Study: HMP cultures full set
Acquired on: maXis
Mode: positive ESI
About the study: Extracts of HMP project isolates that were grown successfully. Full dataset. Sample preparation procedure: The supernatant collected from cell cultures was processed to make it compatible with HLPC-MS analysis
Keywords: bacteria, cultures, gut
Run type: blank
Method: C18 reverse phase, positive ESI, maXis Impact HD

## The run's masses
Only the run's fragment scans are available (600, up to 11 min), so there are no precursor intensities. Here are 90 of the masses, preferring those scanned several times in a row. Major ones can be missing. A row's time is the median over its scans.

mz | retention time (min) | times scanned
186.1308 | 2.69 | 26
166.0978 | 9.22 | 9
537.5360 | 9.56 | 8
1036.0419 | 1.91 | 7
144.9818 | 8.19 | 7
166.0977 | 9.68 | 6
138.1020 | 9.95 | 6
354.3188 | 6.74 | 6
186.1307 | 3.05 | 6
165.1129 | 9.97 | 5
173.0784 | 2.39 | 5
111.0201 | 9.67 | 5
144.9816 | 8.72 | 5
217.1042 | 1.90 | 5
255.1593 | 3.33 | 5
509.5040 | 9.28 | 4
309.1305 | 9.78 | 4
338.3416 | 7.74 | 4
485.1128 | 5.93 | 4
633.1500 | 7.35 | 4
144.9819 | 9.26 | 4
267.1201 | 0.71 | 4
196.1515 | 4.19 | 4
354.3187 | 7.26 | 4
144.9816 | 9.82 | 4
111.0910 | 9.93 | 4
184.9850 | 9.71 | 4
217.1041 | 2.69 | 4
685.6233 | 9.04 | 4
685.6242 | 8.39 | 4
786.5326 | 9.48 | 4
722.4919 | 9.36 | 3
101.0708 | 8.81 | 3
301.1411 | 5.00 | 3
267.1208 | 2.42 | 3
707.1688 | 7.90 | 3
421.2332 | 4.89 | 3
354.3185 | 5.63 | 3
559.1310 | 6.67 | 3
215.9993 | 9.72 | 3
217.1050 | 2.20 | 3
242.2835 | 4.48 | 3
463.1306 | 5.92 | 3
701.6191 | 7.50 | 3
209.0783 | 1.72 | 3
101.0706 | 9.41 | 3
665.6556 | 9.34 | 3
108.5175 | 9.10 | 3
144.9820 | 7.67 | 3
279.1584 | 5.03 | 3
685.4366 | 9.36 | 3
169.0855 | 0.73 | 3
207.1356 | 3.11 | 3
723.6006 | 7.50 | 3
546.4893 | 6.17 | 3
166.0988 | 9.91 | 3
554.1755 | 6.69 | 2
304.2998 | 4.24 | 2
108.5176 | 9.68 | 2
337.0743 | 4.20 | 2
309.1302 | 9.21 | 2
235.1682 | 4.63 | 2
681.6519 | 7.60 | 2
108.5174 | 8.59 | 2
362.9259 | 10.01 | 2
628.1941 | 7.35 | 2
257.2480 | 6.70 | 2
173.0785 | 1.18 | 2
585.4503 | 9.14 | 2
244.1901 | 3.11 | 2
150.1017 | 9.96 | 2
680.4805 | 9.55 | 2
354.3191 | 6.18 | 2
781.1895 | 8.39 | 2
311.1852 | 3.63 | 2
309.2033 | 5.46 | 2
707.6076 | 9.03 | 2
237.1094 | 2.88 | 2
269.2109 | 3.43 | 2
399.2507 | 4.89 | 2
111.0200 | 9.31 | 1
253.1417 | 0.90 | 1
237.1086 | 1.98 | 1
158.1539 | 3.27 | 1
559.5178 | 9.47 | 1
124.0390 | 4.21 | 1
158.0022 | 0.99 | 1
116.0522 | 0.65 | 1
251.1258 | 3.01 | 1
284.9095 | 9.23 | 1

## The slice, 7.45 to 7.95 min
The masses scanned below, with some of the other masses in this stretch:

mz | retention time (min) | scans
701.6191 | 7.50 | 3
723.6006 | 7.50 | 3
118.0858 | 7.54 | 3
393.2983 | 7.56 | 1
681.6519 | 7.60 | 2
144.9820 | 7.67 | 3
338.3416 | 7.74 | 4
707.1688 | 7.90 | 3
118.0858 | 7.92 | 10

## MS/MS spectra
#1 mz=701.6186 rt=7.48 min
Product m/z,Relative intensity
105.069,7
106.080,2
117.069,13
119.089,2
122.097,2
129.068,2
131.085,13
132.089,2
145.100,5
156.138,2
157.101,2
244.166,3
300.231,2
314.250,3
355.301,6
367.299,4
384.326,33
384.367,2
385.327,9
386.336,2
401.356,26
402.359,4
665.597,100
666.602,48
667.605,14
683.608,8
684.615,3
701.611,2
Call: Ion formula probably C44H81N2O4+.
Peak formulas, by exact mass:
  105.069: C8H9+
  117.069: C9H9+
  131.085: C10H11+
  145.100: C11H13+
  355.301: C25H39O+
  384.326: C26H42NO+
  665.597: C44H77N2O2+ (2 H2O lost)
  683.608: C44H79N2O3+ (H2O lost)
  701.611: precursor
Structure candidates for C44H80N2O4 [M+H]+, most likely first:
  CCCCCCC(O)CCCCCCCCCCC(=O)NCc1cccc(CNC(=O)CCCCCCCCCCC(O)CCCCCC)c1 (28%)
  CCCCCCC(O)CCCCCCCCCCC(=O)NCc1ccc(CNC(=O)CCCCCCCCCCC(O)CCCCCC)cc1 (17%)
  CCCCCCCC(O)CCCCCCCCCC(=O)NCc1cccc(CNC(=O)CCCCCCCCCC(O)CCCCCCC)c1 (3%)
  something else (52%)

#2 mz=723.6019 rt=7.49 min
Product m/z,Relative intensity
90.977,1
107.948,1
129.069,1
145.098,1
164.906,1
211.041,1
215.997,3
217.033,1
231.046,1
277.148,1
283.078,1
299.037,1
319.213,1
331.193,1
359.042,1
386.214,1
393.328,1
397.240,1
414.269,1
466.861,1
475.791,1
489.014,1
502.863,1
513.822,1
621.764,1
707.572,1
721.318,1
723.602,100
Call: Ion formula probably C44H80N2NaO4+. This ion alone may not settle the call.

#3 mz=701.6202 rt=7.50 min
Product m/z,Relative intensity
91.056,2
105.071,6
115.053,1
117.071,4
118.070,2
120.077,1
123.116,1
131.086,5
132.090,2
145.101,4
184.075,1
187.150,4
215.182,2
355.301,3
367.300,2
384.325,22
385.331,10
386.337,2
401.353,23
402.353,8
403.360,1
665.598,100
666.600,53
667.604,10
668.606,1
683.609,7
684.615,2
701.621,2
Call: Ion formula probably C44H81N2O4+. Class: Fatty Acyls.
Peak formulas, by exact mass:
  117.071: C9H9+
  131.086: C10H11+
  384.325: C26H42NO+
  401.353: C26H45N2O+
  665.598: C44H77N2O2+ (2 H2O lost)
  666.600: C44H78N2O2+•
  683.609: C44H79N2O3+ (H2O lost)
  701.621: precursor
Structure candidates for C44H80N2O4 [M+H]+, most likely first:
  CCCCCCC(O)CCCCCCCCCCC(=O)NCc1cccc(CNC(=O)CCCCCCCCCCC(O)CCCCCC)c1 (28%)
  CCCCCCC(O)CCCCCCCCCCC(=O)NCc1ccc(CNC(=O)CCCCCCCCCCC(O)CCCCCC)cc1 (17%)
  CCCCCCCC(O)CCCCCCCCCC(=O)NCc1cccc(CNC(=O)CCCCCCCCCC(O)CCCCCCC)c1 (3%)
  something else (52%)

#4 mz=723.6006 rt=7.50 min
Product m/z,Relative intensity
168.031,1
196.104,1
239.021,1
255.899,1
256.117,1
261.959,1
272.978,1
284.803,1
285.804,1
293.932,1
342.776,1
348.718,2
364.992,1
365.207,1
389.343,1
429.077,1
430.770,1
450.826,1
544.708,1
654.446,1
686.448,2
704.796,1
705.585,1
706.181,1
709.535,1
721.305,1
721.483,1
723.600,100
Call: Ion formula probably C44H80N2NaO4+. This ion alone may not settle the call.

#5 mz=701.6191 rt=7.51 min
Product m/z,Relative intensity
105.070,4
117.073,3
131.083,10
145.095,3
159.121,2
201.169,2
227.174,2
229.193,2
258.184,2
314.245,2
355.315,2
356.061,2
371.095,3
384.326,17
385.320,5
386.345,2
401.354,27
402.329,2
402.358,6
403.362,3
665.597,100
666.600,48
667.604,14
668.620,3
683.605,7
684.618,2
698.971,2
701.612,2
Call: [M+H]+ of C44H80N2O4; a weak lead is CCCCCCC(O)CCCCCCCCCCC(=O)NCc1cccc(CNC(=O)CCCCCCCCCCC(O)CCCCCC)c1 or something close to it.
Peak formulas, by exact mass:
  105.070: C8H9+
  384.326: C26H42NO+
  385.320: C25H41N2O+
  401.354: C26H45N2O+
  665.597: C44H77N2O2+ (2 H2O lost)
  683.605: C44H79N2O3+ (H2O lost)
  701.612: precursor

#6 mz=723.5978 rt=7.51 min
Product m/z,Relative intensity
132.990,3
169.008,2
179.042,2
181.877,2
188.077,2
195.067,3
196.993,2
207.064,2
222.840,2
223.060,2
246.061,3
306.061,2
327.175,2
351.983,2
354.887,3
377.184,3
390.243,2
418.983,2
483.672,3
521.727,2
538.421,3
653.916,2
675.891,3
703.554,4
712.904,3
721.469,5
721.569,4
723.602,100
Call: Comes out with scan 5, and the two masses fit one molecule, C44H80N2O4, as [M+H]+ there and [M+Na]+ here. The ion is then C44H80N2NaO4+.

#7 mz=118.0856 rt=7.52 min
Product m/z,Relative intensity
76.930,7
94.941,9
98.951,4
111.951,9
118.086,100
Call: Ion formula probably C5H12NO2+.

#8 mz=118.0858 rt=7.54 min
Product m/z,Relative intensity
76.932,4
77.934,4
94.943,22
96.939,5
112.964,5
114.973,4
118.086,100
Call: Ion formula probably C5H12NO2+.

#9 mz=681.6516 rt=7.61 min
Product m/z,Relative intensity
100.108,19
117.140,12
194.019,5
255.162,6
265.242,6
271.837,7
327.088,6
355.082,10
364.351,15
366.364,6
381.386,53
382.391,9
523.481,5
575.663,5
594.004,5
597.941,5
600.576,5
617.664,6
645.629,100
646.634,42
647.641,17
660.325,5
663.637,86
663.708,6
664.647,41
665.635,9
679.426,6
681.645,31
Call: Likely formula C42H84N2O4 ([M+H]+, ion C42H85N2O4+). Class: Fatty Acyls.
Peak formulas, by exact mass:
  381.386: C24H49N2O+
  523.481: C32H63N2O3+ (C10H22O lost)
  645.629: C42H81N2O2+ (2 H2O lost)
  663.637: C42H83N2O3+ (H2O lost)
  681.645: precursor
Structure candidates for C42H84N2O4 [M+H]+, most likely first:
  CCCCCCC(O)CCCCCCCCCCC(=O)NCCCCCCNC(=O)CCCCCCCCCCC(O)CCCCCC (51%)
  CCCCCCCCC(O)CCCCCCCCC(=O)NCCCCCCNC(=O)CCCCCCCCC(O)CCCCCCCC (4%)
  something else (45%)

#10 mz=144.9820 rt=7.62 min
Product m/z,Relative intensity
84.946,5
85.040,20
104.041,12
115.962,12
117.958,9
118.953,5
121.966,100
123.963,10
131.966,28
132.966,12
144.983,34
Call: Likely inorganic or metal-containing ion.

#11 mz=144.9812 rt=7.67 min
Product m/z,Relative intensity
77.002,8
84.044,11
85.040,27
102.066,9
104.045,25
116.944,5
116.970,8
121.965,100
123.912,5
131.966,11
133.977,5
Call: Likely inorganic or metal-containing ion.

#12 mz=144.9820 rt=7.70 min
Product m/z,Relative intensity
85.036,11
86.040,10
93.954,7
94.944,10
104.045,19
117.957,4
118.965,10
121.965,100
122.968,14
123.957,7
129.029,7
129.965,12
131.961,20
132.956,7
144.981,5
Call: Likely inorganic or metal-containing ion.

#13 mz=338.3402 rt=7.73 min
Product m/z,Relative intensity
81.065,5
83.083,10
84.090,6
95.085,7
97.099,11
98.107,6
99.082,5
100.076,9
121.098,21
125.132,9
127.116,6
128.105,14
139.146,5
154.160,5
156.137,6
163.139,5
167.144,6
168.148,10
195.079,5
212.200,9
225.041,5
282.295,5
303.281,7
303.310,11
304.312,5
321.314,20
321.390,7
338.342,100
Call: Ion formula C22H44NO+; adduct and structure open. A better scan would help confirm this.

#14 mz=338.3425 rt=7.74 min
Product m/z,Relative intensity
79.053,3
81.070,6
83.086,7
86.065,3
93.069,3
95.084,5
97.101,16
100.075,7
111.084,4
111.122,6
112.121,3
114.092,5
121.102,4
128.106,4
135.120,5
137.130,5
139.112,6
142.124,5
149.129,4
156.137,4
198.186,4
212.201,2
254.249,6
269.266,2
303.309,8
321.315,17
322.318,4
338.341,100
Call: A weak lead: FA 22:1 amide, C22H43NO, [M+H]+.
Peak formulas, by exact mass:
  79.053: C6H7+
  81.070: C6H9+
  83.086: C6H11+
  93.069: C7H9+
  95.084: C7H11+
  97.101: C7H13+
  100.075: C5H10NO+
  114.092: C6H12NO+
  121.102: C9H13+
  128.106: C7H14NO+
  139.112: C9H15O+ (C13H29N lost)
  156.137: C9H18NO+ (C13H26 lost)
  198.186: C12H24NO+ (C10H20 lost)
  212.201: C13H26NO+ (C9H18 lost)
  254.249: C16H32NO+ (C6H12 lost)
  321.315: C22H41O+ (NH3 lost)
  338.341: precursor

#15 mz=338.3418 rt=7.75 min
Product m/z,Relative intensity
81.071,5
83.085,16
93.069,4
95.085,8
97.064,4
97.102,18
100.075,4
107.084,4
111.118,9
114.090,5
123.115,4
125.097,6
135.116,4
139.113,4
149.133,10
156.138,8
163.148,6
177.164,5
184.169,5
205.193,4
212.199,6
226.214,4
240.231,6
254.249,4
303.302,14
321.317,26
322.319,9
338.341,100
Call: Ion formula C22H44NO+; adduct and structure open. Class: Fatty Acyls.
Peak formulas, by exact mass:
  81.071: C6H9+
  83.085: C6H11+
  93.069: C7H9+
  95.085: C7H11+
  97.064: C6H9O+
  97.102: C7H13+
  100.075: C5H10NO+
  107.084: C8H11+
  111.118: C8H15+
  114.090: C6H12NO+
  123.115: C9H15+
  125.097: C8H13O+
  135.116: C10H15+
  149.133: C11H17+
  156.138: C9H18NO+ (C13H26 lost)
  163.148: C12H19+
  177.164: C13H21+
  184.169: C11H22NO+ (C11H22 lost)
  212.199: C13H26NO+ (C9H18 lost)
  226.214: C14H28NO+ (C8H16 lost)
  240.231: C15H30NO+ (C7H14 lost)
  254.249: C16H32NO+ (C6H12 lost)
  303.302: C22H39+ (H2O + NH3 lost)
  338.341: precursor

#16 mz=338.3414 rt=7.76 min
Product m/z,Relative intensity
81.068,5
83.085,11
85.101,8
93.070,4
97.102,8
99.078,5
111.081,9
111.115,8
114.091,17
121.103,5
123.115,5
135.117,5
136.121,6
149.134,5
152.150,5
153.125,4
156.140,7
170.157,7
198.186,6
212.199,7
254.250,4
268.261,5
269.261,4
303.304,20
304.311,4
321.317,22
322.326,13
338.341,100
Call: Ion formula C22H44NO+; adduct and structure open. A better scan would help confirm this.

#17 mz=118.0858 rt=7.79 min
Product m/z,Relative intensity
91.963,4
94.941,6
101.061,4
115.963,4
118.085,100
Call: Ion formula C5H12NO2+; adduct and structure open.

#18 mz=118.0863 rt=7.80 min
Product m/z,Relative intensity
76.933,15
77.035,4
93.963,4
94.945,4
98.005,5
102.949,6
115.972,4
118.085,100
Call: Ion formula probably C5H12NO2+.

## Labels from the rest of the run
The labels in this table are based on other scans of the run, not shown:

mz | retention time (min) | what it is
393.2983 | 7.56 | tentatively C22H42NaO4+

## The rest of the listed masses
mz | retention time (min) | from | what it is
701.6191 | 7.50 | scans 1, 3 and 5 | tentatively CCCCCCC(O)CCCCCCCCCCC(=O)NCc1cccc(CNC(=O)CCCCCCCCCCC(O)CCCCCC)c1 or an isomer, C44H80N2O4 [M+H]+, usually a lab contaminant
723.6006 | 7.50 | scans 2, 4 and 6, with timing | probably [M+Na]+ of the molecule that gives 701.6191 (C44H80N2O4), usually a lab contaminant
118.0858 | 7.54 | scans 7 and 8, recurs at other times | tentatively C5H12NO2+ (perhaps background, or a peak's tail)
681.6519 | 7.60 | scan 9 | probably C42H84N2O4 [M+H]+
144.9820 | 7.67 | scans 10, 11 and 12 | probably an inorganic or metal-containing ion
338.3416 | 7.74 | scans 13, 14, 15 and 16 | tentatively FA 22:1 amide, C22H43NO [M+H]+, usually a lab contaminant
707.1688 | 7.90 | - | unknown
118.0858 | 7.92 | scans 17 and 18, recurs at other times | probably C5H12NO2+ (perhaps background, or a peak's tail)

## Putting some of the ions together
- At 7.50 min, 2 masses probably come from one molecule, tentatively CCCCCCC(O)CCCCCCCCCCC(=O)NCc1cccc(CNC(=O)CCCCCCCCCCC(O)CCCCCC)c1 or an isomer (C44H80N2O4), usually a lab contaminant: 701.6191 [M+H]+ and 723.6006 [M+Na]+.